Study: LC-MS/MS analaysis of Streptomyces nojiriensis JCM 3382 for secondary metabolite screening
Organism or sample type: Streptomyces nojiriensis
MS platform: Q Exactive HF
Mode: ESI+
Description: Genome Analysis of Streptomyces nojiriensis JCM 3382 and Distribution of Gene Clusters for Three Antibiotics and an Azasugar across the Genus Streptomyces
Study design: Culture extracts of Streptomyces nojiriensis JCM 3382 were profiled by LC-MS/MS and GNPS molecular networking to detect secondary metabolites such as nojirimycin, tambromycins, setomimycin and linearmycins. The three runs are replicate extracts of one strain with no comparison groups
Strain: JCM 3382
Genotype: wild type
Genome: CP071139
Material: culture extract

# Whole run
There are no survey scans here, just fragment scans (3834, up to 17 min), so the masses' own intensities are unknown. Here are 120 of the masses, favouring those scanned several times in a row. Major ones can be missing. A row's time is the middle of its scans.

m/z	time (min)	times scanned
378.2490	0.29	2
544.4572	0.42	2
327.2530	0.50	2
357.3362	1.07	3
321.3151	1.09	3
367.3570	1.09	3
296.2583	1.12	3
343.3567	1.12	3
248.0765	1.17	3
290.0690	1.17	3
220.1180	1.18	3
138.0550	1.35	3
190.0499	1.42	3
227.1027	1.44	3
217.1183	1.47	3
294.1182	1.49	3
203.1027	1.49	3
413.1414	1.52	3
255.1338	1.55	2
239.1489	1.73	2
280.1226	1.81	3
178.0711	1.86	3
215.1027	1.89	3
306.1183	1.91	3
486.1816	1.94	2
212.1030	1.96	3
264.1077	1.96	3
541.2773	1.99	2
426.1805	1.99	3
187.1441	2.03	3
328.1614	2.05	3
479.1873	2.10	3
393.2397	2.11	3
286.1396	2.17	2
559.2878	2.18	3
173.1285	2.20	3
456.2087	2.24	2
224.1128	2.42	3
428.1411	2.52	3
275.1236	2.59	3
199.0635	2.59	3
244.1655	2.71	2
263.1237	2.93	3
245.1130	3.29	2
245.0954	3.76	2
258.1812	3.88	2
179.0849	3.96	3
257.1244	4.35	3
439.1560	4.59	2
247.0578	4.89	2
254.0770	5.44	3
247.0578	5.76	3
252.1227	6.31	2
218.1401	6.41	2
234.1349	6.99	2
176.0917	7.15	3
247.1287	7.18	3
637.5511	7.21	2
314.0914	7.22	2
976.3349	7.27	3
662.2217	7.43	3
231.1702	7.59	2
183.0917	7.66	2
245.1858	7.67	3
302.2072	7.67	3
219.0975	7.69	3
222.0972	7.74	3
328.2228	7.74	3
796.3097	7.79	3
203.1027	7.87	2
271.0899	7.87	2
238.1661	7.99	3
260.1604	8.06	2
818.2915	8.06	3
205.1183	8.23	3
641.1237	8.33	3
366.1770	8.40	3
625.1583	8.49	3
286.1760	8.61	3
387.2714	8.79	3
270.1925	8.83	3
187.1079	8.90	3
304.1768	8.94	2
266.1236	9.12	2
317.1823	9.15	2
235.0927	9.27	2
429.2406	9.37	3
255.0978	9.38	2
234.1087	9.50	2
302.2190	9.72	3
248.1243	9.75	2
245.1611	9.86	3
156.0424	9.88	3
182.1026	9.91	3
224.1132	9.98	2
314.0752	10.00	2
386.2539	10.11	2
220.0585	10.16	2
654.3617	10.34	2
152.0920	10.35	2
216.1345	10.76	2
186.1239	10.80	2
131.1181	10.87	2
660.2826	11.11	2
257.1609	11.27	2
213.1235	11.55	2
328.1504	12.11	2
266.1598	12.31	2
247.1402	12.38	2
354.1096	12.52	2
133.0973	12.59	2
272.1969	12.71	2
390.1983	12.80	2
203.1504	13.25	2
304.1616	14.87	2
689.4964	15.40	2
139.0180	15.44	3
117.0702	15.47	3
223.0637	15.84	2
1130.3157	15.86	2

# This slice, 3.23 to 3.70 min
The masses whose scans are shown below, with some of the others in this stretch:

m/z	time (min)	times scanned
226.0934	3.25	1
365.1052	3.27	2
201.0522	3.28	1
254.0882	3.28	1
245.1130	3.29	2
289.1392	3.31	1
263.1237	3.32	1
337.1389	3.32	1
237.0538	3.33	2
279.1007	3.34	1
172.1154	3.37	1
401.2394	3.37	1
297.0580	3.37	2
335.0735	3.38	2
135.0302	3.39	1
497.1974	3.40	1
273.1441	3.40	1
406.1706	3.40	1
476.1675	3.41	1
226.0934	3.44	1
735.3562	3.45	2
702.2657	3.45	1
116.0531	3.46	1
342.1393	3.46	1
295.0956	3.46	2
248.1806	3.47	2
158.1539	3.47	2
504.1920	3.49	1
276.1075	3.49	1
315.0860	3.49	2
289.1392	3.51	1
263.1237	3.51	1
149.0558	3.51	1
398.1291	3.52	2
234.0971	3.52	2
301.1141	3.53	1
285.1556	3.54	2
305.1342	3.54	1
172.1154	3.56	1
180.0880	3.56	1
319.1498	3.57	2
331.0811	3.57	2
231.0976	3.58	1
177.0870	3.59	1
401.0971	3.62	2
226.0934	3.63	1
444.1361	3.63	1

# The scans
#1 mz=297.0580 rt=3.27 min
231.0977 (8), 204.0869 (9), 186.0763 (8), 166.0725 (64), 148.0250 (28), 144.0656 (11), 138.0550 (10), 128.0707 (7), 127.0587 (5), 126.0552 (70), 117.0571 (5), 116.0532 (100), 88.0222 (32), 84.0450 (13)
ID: Low-mass fragments fit 166.0725 C6H8N5O+, 144.0656 C6H10NO3+, 138.0550 C7H8NO2+, 126.0552 C6H8NO2+, 84.0450 C4H6NO+.

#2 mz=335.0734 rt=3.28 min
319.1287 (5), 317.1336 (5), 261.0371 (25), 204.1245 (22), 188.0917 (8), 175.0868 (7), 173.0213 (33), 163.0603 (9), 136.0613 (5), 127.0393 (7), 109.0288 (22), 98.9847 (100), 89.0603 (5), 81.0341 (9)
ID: Ion C9H20O11P+, likely [M+H]+ of C9H19O11P; structure open. Estimated probability 0.95. Class: Glycerophospholipids.
Peak formulas, by exact mass:
  261.0371 C6H14O9P+ (C3H6O2 lost)
  173.0213 C3H10O6P+
  163.0603 C6H11O5+
  127.0393 C6H7O3+
  109.0288 C6H5O2+
  98.9847 H4O4P+
  89.0603 C4H9O2+
  81.0341 C5H5O+
Structure candidates for C9H19O11P [M+H]+, most likely first:
  Glycerylphosphoinositol, O=P(O)(OCC(O)CO)OC1C(O)C(O)C(O)C(O)C1O 21%
  O=P(O)(OCC(O)CO)OC1OC(CO)C(O)C(O)C1O 4%
  O=P(O)(OC(CO)CO)OC1C(O)C(O)C(O)C(O)C1O (in silico) 3%
  other 72%

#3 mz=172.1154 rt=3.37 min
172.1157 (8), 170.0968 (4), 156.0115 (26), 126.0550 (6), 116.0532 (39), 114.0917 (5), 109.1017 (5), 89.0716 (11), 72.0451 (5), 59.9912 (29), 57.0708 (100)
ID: Ion C9H18NS+, likely [M+H]+ of C9H17NS; structure open. Estimated probability 0.96.
Peak formulas, by exact mass:
  172.1157 C9H18NS+ precursor
  116.0532 C5H10NS+ (C4H8 lost)
  109.1017 C8H13+ (CH5NS lost)
  59.9912 CH2NS+
  57.0708 C4H9+
Structure candidates for C9H17NS [M+H]+, most likely first:
  CC(C)CCCCCN=C=S (in silico) 15%
  1-isothiocyanato-2,4,4-trimethylpentane, CC(CN=C=S)CC(C)(C)C 9%
  2-isothiocyanato-2,4,4-trimethylpentane, CC(C)(C)CC(C)(C)N=C=S 7%
  other 69%

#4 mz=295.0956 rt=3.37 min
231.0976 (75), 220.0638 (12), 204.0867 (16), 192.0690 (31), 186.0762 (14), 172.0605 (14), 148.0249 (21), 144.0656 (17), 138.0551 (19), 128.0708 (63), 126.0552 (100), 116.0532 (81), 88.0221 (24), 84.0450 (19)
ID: Ion C10H19N2O6S+, likely [M+H]+ of C10H18N2O6S; structure open. Estimated probability 0.96.
Peak formulas, by exact mass:
  231.0976 C9H15N2O5+ (CH4OS lost)
  220.0638 C8H14NO4S+ (C2H5NO2 lost)
  204.0867 C8H14NO5+ (C2H5NOS lost)
  192.0690 C7H14NO3S+
  186.0762 C8H12NO4+
  172.0605 C7H10NO4+
  148.0249 C4H6NO5+
  144.0656 C6H10NO3+
  138.0551 C7H8NO2+
  128.0708 C6H10NO2+
  126.0552 C6H8NO2+
  116.0532 C5H10NS+
  88.0221 C3H6NS+
  84.0450 C4H6NO+

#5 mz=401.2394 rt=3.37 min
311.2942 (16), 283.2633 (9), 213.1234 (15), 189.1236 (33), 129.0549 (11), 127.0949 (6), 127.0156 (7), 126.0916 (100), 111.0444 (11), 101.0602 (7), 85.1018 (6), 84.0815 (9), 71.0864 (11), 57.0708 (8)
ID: Ion formula probably C18H33N4O6+. Estimated probability 0.57.
Peak formulas, by exact mass:
  213.1234 C10H17N2O3+
  189.1236 C8H17N2O3+
  129.0549 C6H9O3+
  126.0916 C7H12NO+
  111.0444 C6H7O2+
  101.0602 C5H9O2+
  85.1018 C6H13+
  84.0815 C5H10N+
  71.0864 C5H11+
  57.0708 C4H9+

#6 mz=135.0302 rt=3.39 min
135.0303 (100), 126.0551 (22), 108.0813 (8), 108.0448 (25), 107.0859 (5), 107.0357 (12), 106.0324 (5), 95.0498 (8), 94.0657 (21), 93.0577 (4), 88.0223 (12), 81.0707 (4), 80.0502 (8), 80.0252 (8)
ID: Losses from the precursor: CO to 107.0357. Low-mass fragments fit 107.0357 C4H3N4+.

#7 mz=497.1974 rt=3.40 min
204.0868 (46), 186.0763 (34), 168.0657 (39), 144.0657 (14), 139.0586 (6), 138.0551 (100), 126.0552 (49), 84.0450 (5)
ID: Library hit: (NAG)(NAM)-None; C19H32N2O13; [M+H]+; CC(=O)NC1C(OC2C(CO)OC(O)C(NC(C)=O)C2OC(C)C(=O)O)OC(CO)C(O)C1O.
Peak formulas, by exact mass:
  204.0868 C8H14NO5+ HexNAc oxonium
  186.0763 C8H12NO4+
  168.0657 C8H10NO3+
  144.0657 C6H10NO3+
  138.0551 C7H8NO2+
  126.0552 C6H8NO2+
  84.0450 C4H6NO+

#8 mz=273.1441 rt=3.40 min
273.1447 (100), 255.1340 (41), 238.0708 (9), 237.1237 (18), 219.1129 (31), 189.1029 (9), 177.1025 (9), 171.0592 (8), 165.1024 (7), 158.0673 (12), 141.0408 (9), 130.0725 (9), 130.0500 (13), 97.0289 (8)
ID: Ion C12H21N2O5+, likely [M+H]+ of C12H20N2O5; structure open. Estimated probability 0.97.
Peak formulas, by exact mass:
  273.1447 C12H21N2O5+ precursor
  255.1340 C12H19N2O4+ (H2O lost)
  237.1237 C12H17N2O3+ (2 H2O lost)
  219.1129 C12H15N2O2+ (3 H2O lost)
  189.1029 C11H13N2O+
  177.1025 C10H13N2O+
  165.1024 C9H13N2O+
  130.0500 C5H8NO3+
  97.0289 C5H5O2+

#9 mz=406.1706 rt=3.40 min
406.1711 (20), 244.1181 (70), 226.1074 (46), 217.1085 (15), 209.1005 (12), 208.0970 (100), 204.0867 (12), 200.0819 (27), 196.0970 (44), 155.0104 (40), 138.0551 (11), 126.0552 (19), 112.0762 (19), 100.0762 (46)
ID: The ion is C17H28NO10+. Estimated probability 0.99.
Peak formulas, by exact mass:
  406.1711 C17H28NO10+ precursor
  244.1181 C11H18NO5+
  226.1074 C11H16NO4+
  217.1085 C10H17O5+
  208.0970 C11H14NO3+
  204.0867 C8H14NO5+
  196.0970 C10H14NO3+
  138.0551 C7H8NO2+
  126.0552 C6H8NO2+
  112.0762 C6H10NO+
  100.0762 C5H10NO+

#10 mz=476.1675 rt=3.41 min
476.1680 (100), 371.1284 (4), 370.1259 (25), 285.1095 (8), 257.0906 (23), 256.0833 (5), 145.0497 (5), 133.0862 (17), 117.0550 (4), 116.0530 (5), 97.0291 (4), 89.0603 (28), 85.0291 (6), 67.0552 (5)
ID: Low-mass fragments fit 145.0497 C6H9O4+, 133.0862 C6H13O3+, 117.0550 C5H9O3+, 97.0291 C5H5O2+, 89.0603 C4H9O2+.

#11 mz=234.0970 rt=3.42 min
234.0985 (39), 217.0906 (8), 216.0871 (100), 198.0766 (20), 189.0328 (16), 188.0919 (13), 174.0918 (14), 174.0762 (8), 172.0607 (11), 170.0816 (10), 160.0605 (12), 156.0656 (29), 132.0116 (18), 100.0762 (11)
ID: Ion C9H16NO6+, likely [M+H]+ of C9H15NO6; structure open. Estimated probability 0.80.
Peak formulas, by exact mass:
  234.0985 C9H16NO6+ precursor
  216.0871 C9H14NO5+ (H2O lost)
  198.0766 C9H12NO4+ (2 H2O lost)
  188.0919 C8H14NO4+ (CH2O2 lost)
  174.0762 C7H12NO4+ (C2H4O2 lost)
  172.0607 C7H10NO4+ (C2H6O2 lost)
  170.0816 C8H12NO3+ (CH2O2 + H2O lost)
  160.0605 C6H10NO4+ (C3H6O2 lost)
  156.0656 C7H10NO3+ (C2H6O3 lost)
  100.0762 C5H10NO+

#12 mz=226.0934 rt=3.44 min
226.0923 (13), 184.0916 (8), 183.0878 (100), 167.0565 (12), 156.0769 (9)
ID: Ion C8H12N5O3+, likely [M+H]+ of C8H11N5O3; structure open. Estimated probability 0.81.
Peak formulas, by exact mass:
  226.0923 C8H12N5O3+ precursor
  183.0878 C7H11N4O2+ (HNCO lost)
  167.0565 C6H7N4O2+ (C2H5NO lost)
  156.0769 C6H10N3O2+ (C2H2N2O lost)

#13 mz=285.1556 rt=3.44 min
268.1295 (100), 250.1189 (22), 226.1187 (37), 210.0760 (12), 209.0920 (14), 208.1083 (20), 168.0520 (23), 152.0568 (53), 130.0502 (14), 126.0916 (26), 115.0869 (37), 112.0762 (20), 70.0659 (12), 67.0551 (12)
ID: The ion is C12H21N4O4+. Estimated probability 0.94.
Peak formulas, by exact mass:
  268.1295 C12H18N3O4+ (NH3 lost)
  250.1189 C12H16N3O3+ (H2O + NH3 lost)
  226.1187 C10H16N3O3+ (C2H5NO lost)
  210.0760 C10H12NO4+ (C2H9N3 lost)
  209.0920 C10H13N2O3+ (C2H8N2O lost)
  208.1083 C10H14N3O2+ (C2H7NO2 lost)
  130.0502 C5H8NO3+
  126.0916 C7H12NO+
  115.0869 C5H11N2O+
  112.0762 C6H10NO+
  70.0659 C4H8N+
  67.0551 C5H7+

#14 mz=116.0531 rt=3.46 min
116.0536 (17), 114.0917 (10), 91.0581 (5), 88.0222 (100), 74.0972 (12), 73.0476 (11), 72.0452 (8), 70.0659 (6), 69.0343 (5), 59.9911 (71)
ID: Ion C5H10NS+, likely [M+H]+ of C5H9NS; structure open. Estimated probability 0.91.
Peak formulas, by exact mass:
  116.0536 C5H10NS+ precursor
  88.0222 C3H6NS+ (C2H4 lost)
  70.0659 C4H8N+ (CH2S lost)
  59.9911 CH2NS+ (C4H8 lost)
Structure candidates for C5H9NS [M+H]+, most likely first:
  Butyl isothiocyanate, CCCCN=C=S 29%
  butyl thiocyanate, CCCCSC#N 7%
  2-isothiocyanatobutane, CCC(C)N=C=S 5%
  other 59%

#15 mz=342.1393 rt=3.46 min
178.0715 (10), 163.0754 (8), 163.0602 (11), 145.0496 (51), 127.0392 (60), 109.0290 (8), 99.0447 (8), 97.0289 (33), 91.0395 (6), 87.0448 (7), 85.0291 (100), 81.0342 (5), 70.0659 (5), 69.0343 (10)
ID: Ion C12H24NO10+, likely [M+NH4]+ of C12H20O10; structure open. Estimated probability 0.95.
Peak formulas, by exact mass:
  178.0715 C6H12NO5+
  163.0754 C10H11O2+
  163.0602 C6H11O5+
  145.0496 C6H9O4+
  127.0392 C6H7O3+
  109.0290 C6H5O2+
  99.0447 C5H7O2+
  97.0289 C5H5O2+
  91.0395 C3H7O3+
  87.0448 C4H7O2+
  85.0291 C4H5O2+
  81.0342 C5H5O+
  69.0343 C4H5O+
Structure candidates for C12H20O10 [M+NH4]+, most likely first:
  bis-fructose 2',1:2,1'-dianhydride, OCC1OC2(COC3(CO2)OC(CO)C(O)C3O)C(O)C1O 11%
  OCC1OC(O)C(O)C(O)C1OC1OC2COC(C2O)C1O 10%
  OCC1OC2OCC3(OCC(O)C(O)C3O)OC2C(O)C1O 10%
  OCC1OC2OC3C(OC(CO)C(O)C3O)OC2C(O)C1O 10%
  OCC1OC2OCC3(OC(CO)C(O)C3O)OC2C(O)C1O 9%
  other 50%

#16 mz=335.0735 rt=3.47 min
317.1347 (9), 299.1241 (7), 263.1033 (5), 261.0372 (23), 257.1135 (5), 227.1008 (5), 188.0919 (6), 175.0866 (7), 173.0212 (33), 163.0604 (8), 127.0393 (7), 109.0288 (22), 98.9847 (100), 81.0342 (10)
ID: Ion C9H20O11P+, likely [M+H]+ of C9H19O11P; structure open. Estimated probability 0.95. Class: Glycerophospholipids.
Peak formulas, by exact mass:
  261.0372 C6H14O9P+ (C3H6O2 lost)
  173.0212 C3H10O6P+
  163.0604 C6H11O5+
  127.0393 C6H7O3+
  109.0288 C6H5O2+
  98.9847 H4O4P+
  81.0342 C5H5O+
Structure candidates for C9H19O11P [M+H]+, most likely first:
  Glycerylphosphoinositol, O=P(O)(OCC(O)CO)OC1C(O)C(O)C(O)C(O)C1O 21%
  O=P(O)(OCC(O)CO)OC1OC(CO)C(O)C(O)C1O 4%
  O=P(O)(OC(CO)CO)OC1C(O)C(O)C(O)C(O)C1O (in silico) 3%
  other 72%

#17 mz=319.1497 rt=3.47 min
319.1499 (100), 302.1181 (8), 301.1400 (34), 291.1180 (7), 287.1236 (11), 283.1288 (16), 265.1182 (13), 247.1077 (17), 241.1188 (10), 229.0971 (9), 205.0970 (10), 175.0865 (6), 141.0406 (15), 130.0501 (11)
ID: Ion C13H23N2O7+, likely [M+H]+ of C13H22N2O7; structure open. Estimated probability 0.89.
Peak formulas, by exact mass:
  319.1499 C13H23N2O7+ precursor
  301.1400 C13H21N2O6+ (H2O lost)
  287.1236 C12H19N2O6+ (CH4O lost)
  283.1288 C13H19N2O5+ (2 H2O lost)
  265.1182 C13H17N2O4+ (3 H2O lost)
  247.1077 C13H15N2O3+
  241.1188 C11H17N2O4+ (C2H6O3 lost)
  229.0971 C13H13N2O2+
  205.0970 C11H13N2O2+
  175.0865 C10H11N2O+
  141.0406 C3H9O6+
  130.0501 C5H8NO3+

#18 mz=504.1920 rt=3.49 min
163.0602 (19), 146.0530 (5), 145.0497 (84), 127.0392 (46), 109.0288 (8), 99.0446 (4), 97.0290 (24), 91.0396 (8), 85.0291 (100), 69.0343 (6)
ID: Ion C18H34NO15+, likely [M+NH4]+ of C18H30O15; structure open. Estimated probability 0.98. Class: Organooxygen compounds.
Peak formulas, by exact mass:
  163.0602 C6H11O5+
  145.0497 C6H9O4+
  127.0392 C6H7O3+
  109.0288 C6H5O2+
  99.0446 C5H7O2+
  97.0290 C5H5O2+
  91.0396 C3H7O3+
  85.0291 C4H5O2+
  69.0343 C4H5O+

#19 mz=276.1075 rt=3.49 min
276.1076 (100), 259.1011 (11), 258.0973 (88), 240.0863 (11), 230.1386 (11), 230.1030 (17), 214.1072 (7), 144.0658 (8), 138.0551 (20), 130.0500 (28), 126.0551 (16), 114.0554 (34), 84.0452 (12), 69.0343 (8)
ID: Ion C11H18NO7+, likely [M+H]+ of C11H17NO7; structure open. Estimated probability 0.79.
Peak formulas, by exact mass:
  276.1076 C11H18NO7+ precursor
  258.0973 C11H16NO6+ (H2O lost)
  240.0863 C11H14NO5+ (2 H2O lost)
  230.1030 C10H16NO5+ (CH2O2 lost)
  214.1072 C10H16NO4+ (CH2O3 lost)
  144.0658 C6H10NO3+
  138.0551 C7H8NO2+
  130.0500 C5H8NO3+
  126.0551 C6H8NO2+
  114.0554 C5H8NO2+
  84.0452 C4H6NO+
  69.0343 C4H5O+

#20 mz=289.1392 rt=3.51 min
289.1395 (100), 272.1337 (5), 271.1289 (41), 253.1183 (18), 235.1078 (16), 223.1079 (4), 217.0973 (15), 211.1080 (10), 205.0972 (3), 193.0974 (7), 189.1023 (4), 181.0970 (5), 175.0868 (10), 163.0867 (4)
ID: Ion C12H21N2O6+, likely [M+H]+ of C12H20N2O6; structure open. Estimated probability 0.98. Class: Diazines.
Peak formulas, by exact mass:
  289.1395 C12H21N2O6+ precursor
  271.1289 C12H19N2O5+ (H2O lost)
  253.1183 C12H17N2O4+ (2 H2O lost)
  235.1078 C12H15N2O3+ (3 H2O lost)
  223.1079 C11H15N2O3+
  217.0973 C12H13N2O2+
  211.1080 C10H15N2O3+ (C2H6O3 lost)
  205.0972 C11H13N2O2+
  193.0974 C10H13N2O2+
  189.1023 C11H13N2O+
  181.0970 C9H13N2O2+
  175.0868 C10H11N2O+
  163.0867 C9H11N2O+
Structure candidates for C12H20N2O6 [M+H]+, most likely first:
  4-[6-(2,3,4-trihydroxybutyl)pyrazin-2-yl]butane-1,2,3-triol, OCC(O)C(O)Cc1cncc(CC(O)C(O)CO)n1 13%
  1-[5-(3,4-dihydroxybutyl)pyrazin-2-yl]butane-1,2,3,4-tetrol, OCC(O)CCc1cnc(C(O)C(O)C(O)CO)cn1 9%
  4-[5-(2,3,4-trihydroxybutyl)pyrazin-2-yl]butane-1,2,3-triol, OCC(O)C(O)Cc1cnc(CC(O)C(O)CO)cn1 (in silico) 6%
  1-[5-(4,4-dihydroxybutyl)pyrazin-2-yl]butane-1,2,3,4-tetrol, OCC(O)C(O)C(O)c1cnc(CCCC(O)O)cn1 3%
  other 69%

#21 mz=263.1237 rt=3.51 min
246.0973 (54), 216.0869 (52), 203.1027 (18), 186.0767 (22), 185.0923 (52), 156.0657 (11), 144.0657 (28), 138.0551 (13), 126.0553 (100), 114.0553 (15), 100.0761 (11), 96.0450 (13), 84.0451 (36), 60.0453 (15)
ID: Ion C10H19N2O6+, likely [M+H]+ of C10H18N2O6; structure open. Estimated probability 0.96.
Peak formulas, by exact mass:
  246.0973 C10H16NO6+ (NH3 lost)
  216.0869 C9H14NO5+ (CH5NO lost)
  203.1027 C8H15N2O4+ (C2H4O2 lost)
  186.0767 C8H12NO4+ (C2H7NO2 lost)
  185.0923 C8H13N2O3+ (C2H6O3 lost)
  156.0657 C7H10NO3+
  144.0657 C6H10NO3+
  138.0551 C7H8NO2+
  126.0553 C6H8NO2+
  114.0553 C5H8NO2+
  100.0761 C5H10NO+
  96.0450 C5H6NO+
  84.0451 C4H6NO+
  60.0453 C2H6NO+

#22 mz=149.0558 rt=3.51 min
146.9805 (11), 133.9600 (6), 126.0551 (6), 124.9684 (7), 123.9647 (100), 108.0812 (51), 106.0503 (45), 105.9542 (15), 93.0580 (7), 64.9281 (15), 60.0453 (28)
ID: Losses from the precursor: HNCO to 106.0503. Low-mass fragments fit 106.0503 C3H8NO3+.

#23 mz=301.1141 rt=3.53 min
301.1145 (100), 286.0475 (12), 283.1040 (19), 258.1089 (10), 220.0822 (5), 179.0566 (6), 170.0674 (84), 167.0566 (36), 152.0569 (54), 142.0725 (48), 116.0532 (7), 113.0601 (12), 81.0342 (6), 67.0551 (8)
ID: Losses from the precursor: H2O to 283.1040, HNCO to 258.1089. Low-mass fragments fit 167.0566 C6H7N4O2+.

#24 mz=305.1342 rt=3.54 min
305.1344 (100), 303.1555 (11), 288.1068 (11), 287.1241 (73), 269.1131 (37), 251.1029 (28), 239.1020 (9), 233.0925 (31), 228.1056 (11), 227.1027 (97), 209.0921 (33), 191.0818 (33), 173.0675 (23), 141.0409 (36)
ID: Ion C12H21N2O7+, likely [M+H]+ of C12H20N2O7; structure open. Estimated probability 0.74.
Peak formulas, by exact mass:
  305.1344 C12H21N2O7+ precursor
  287.1241 C12H19N2O6+ (H2O lost)
  269.1131 C12H17N2O5+ (2 H2O lost)
  251.1029 C12H15N2O4+ (3 H2O lost)
  233.0925 C12H13N2O3+
  227.1027 C10H15N2O4+ (C2H6O3 lost)
  209.0921 C10H13N2O3+
  191.0818 C10H11N2O2+
Structure candidates for C12H20N2O7 [M+H]+, most likely first:
  OCC(O)C(O)Cc1cncc(C(O)C(O)C(O)CO)n1 6%
  Deoxyfructosazine, OCC(O)C(O)Cc1cnc(C(O)C(O)C(O)CO)cn1 6%
  other 88%

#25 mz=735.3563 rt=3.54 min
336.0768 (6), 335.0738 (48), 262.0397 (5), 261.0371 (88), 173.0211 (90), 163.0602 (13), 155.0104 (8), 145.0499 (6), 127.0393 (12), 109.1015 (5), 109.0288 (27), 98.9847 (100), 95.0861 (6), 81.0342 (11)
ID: Tentatively LPIM1(16:0/0:0), CCCCCCCCCCCCCCCC(=O)OCC(O)COP(=O)(O)OC1C(O)C(O)C(O)C(O)C1OC1OC(CO)C(O)C(O)C1O or a related isomer (C31H59O17P, [M+H]+). Estimated probability 0.51.
Peak formulas, by exact mass:
  335.0738 C9H20O11P+
  261.0371 C6H14O9P+
  173.0211 C3H10O6P+
  163.0602 C6H11O5+
  155.0104 C3H8O5P+
  145.0499 C6H9O4+
  127.0393 C6H7O3+
  109.1015 C8H13+
  109.0288 C6H5O2+
  98.9847 H4O4P+
  95.0861 C7H11+
  81.0342 C5H5O+
Structure candidates for C31H59O17P [M+H]+, most likely first:
  LPIM1(16:0/0:0), CCCCCCCCCCCCCCCC(=O)OCC(O)COP(=O)(O)OC1C(O)C(O)C(O)C(O)C1OC1OC(CO)C(O)C(O)C1O 29%
  other 71%

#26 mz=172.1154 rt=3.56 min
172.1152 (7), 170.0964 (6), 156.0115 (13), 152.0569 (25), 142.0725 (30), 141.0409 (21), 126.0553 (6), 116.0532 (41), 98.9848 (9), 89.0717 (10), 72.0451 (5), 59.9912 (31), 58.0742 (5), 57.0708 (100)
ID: Ion formula probably C9H18NS+. The call may need more than this one scan. Estimated probability 0.84.
Peak formulas, by exact mass:
  172.1152 C9H18NS+ precursor
  116.0532 C5H10NS+ (C4H8 lost)
  59.9912 CH2NS+
  57.0708 C4H9+
Structure candidates for C9H17NS [M+H]+, most likely first:
  CC(C)CCCCCN=C=S (in silico) 11%
  1-isothiocyanato-2,4,4-trimethylpentane, CC(CN=C=S)CC(C)(C)C 7%
  2-isothiocyanato-2,4,4-trimethylpentane, CC(C)(C)CC(C)(C)N=C=S 5%
  other 77%

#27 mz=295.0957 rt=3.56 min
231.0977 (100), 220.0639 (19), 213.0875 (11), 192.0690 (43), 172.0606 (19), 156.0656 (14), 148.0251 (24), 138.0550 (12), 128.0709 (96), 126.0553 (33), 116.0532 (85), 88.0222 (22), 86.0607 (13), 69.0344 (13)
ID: Ion C10H19N2O6S+, likely [M+H]+ of C10H18N2O6S; structure open. Estimated probability 0.96.
Peak formulas, by exact mass:
  231.0977 C9H15N2O5+ (CH4OS lost)
  220.0639 C8H14NO4S+ (C2H5NO2 lost)
  213.0875 C9H13N2O4+
  192.0690 C7H14NO3S+
  172.0606 C7H10NO4+
  156.0656 C7H10NO3+
  148.0251 C4H6NO5+
  138.0550 C7H8NO2+
  128.0709 C6H10NO2+
  126.0553 C6H8NO2+
  116.0532 C5H10NS+
  88.0222 C3H6NS+
  86.0607 C4H8NO+
  69.0344 C4H5O+

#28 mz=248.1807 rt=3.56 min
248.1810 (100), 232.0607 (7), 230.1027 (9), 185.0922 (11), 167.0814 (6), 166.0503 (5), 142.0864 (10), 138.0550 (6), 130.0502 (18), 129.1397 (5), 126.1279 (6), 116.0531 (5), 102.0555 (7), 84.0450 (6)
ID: Low-mass fragments fit 126.1279 C8H16N+.

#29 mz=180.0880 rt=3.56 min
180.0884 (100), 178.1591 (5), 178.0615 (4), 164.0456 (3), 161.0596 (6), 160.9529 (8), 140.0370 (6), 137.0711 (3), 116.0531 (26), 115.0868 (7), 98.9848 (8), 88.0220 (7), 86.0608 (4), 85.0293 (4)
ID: Low-mass fragments fit 137.0711 C7H9N2O+, 115.0868 C5H11N2O+.

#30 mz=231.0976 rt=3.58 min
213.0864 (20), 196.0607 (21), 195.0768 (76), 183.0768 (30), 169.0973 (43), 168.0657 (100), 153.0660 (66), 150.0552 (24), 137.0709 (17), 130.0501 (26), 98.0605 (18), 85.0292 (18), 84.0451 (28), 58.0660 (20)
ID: The ion is C9H15N2O5+. Estimated probability 0.99.
Peak formulas, by exact mass:
  196.0607 C9H10NO4+ (H2O + NH3 lost)
  195.0768 C9H11N2O3+ (2 H2O lost)
  183.0768 C8H11N2O3+ (CH4O2 lost)
  169.0973 C8H13N2O2+ (CH2O3 lost)
  168.0657 C8H10NO3+ (CH5NO2 lost)
  153.0660 C7H9N2O2+ (C2H6O3 lost)
  150.0552 C8H8NO2+
  137.0709 C7H9N2O+ (C2H6O4 lost)
  130.0501 C5H8NO3+
  98.0605 C5H8NO+
  85.0292 C4H5O2+
  84.0451 C4H6NO+
  58.0660 C3H8N+

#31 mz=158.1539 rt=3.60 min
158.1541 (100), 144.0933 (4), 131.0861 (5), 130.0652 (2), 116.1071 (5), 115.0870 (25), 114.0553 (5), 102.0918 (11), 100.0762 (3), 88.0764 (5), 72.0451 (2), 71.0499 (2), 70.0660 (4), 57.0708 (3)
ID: Ion C9H20NO+, likely [M+H]+ of C9H19NO; structure open.

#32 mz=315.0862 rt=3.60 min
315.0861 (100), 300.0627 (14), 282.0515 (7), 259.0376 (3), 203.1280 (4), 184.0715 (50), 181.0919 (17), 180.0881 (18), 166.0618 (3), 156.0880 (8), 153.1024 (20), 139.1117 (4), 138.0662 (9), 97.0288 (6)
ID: Low-mass fragments fit 153.1024 C8H13N2O+, 138.0662 C6H8N3O+, 97.0288 C5H5O2+.

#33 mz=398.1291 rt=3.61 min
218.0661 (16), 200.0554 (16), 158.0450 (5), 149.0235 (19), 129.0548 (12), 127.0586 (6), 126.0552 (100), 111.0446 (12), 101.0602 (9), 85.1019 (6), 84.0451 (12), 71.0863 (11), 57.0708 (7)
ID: Ion formula probably C14H24NO12+. Estimated probability 0.76.
Peak formulas, by exact mass:
  218.0661 C8H12NO6+
  200.0554 C8H10NO5+
  158.0450 C6H8NO4+
  149.0235 C8H5O3+
  129.0548 C6H9O3+
  126.0552 C6H8NO2+
  111.0446 C6H7O2+
  101.0602 C5H9O2+
  85.1019 C6H13+
  84.0451 C4H6NO+
  71.0863 C5H11+
  57.0708 C4H9+

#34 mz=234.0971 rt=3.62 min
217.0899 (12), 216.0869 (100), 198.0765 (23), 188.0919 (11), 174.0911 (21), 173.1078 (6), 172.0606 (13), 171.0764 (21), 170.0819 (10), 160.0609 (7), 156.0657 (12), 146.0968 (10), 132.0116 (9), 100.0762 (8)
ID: Losses from the precursor: H2O to 216.0869, 2 H2O to 198.0765, CH2O2 to 188.0919, CH2O2 + H2O to 170.0819. Low-mass fragments fit 172.0606 C7H10NO4+, 171.0764 C7H11N2O3+, 170.0819 C8H12NO3+, 160.0609 C6H10NO4+, 156.0657 C7H10NO3+, 100.0762 C5H10NO+.

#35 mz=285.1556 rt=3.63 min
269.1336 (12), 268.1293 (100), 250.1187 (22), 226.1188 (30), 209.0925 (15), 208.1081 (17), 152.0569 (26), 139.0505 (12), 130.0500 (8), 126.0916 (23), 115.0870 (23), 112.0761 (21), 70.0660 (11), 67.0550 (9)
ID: The ion is C12H21N4O4+. Estimated probability 0.94.
Peak formulas, by exact mass:
  268.1293 C12H18N3O4+ (NH3 lost)
  250.1187 C12H16N3O3+ (H2O + NH3 lost)
  226.1188 C10H16N3O3+ (C2H5NO lost)
  209.0925 C10H13N2O3+ (C2H8N2O lost)
  208.1081 C10H14N3O2+ (C2H7NO2 lost)
  139.0505 C6H7N2O2+
  130.0500 C5H8NO3+
  126.0916 C7H12NO+
  115.0870 C5H11N2O+
  112.0761 C6H10NO+
  70.0660 C4H8N+
  67.0550 C5H7+

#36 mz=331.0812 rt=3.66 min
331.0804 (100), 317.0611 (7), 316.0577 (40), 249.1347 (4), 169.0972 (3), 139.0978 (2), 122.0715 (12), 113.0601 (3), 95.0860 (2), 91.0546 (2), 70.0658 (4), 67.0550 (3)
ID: The ion is C17H15O7+. Estimated probability 0.91.
Peak formulas, by exact mass:
  331.0804 C17H15O7+ precursor
  316.0577 C16H12O7+•
  113.0601 C6H9O2+
  91.0546 C7H7+
  67.0550 C5H7+

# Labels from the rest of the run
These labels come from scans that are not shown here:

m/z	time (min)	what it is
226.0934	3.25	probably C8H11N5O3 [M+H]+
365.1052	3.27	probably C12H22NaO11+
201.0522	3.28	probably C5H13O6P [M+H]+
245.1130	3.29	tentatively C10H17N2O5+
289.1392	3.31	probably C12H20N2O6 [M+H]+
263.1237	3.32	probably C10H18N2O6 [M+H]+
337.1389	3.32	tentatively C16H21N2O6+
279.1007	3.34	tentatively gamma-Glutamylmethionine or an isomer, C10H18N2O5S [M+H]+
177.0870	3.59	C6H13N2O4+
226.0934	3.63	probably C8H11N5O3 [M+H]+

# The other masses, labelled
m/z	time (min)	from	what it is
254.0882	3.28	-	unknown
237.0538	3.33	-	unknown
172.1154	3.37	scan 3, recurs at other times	probably C9H17NS [M+H]+ (perhaps background, or a peak's tail)
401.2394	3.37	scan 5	tentatively C18H33N4O6+
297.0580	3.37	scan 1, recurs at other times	unknown (perhaps background, or a peak's tail)
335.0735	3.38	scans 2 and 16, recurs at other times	probably C9H19O11P [M+H]+ (perhaps background, or a peak's tail)
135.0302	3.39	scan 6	unknown
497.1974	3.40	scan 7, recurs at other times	putatively (NAG)(NAM)-None, C19H32N2O13 [M+H]+ (perhaps background, or a peak's tail)
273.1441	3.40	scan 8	probably C12H20N2O5 [M+H]+
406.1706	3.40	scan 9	C17H28NO10+
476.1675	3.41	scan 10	unknown
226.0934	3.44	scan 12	probably C8H11N5O3 [M+H]+
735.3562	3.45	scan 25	tentatively LPIM1(16:0/0:0) or an isomer, C31H59O17P [M+H]+
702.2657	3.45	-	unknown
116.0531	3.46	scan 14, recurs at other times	probably C5H9NS [M+H]+ (perhaps background, or a peak's tail)
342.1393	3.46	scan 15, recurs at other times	probably C12H20O10 [M+NH4]+ (perhaps background, or a peak's tail)
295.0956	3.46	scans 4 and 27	probably C10H18N2O6S [M+H]+
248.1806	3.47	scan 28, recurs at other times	unknown (perhaps background, or a peak's tail)
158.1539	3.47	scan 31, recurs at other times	probably C9H19NO [M+H]+ (perhaps background, or a peak's tail)
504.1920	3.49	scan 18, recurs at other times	probably C18H30O15 [M+NH4]+ (perhaps background, or a peak's tail)
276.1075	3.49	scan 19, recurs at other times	probably C11H17NO7 [M+H]+ (perhaps background, or a peak's tail)
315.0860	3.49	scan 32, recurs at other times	unknown (perhaps background, or a peak's tail)
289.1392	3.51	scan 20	probably C12H20N2O6 [M+H]+
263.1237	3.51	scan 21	probably C10H18N2O6 [M+H]+
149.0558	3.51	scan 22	unknown
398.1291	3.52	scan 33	tentatively C14H24NO12+
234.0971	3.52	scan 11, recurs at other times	probably C9H15NO6 [M+H]+ (perhaps background, or a peak's tail)
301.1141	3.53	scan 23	unknown
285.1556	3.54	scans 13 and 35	C12H21N4O4+
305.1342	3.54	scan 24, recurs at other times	probably C12H20N2O7 [M+H]+ (perhaps background, or a peak's tail)
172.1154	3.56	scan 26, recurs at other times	tentatively C9H18NS+ (perhaps background, or a peak's tail)
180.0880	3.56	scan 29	unknown
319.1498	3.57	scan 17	probably C13H22N2O7 [M+H]+
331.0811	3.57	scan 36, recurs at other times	C17H15O7+ (perhaps background, or a peak's tail)
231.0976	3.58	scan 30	C9H15N2O5+
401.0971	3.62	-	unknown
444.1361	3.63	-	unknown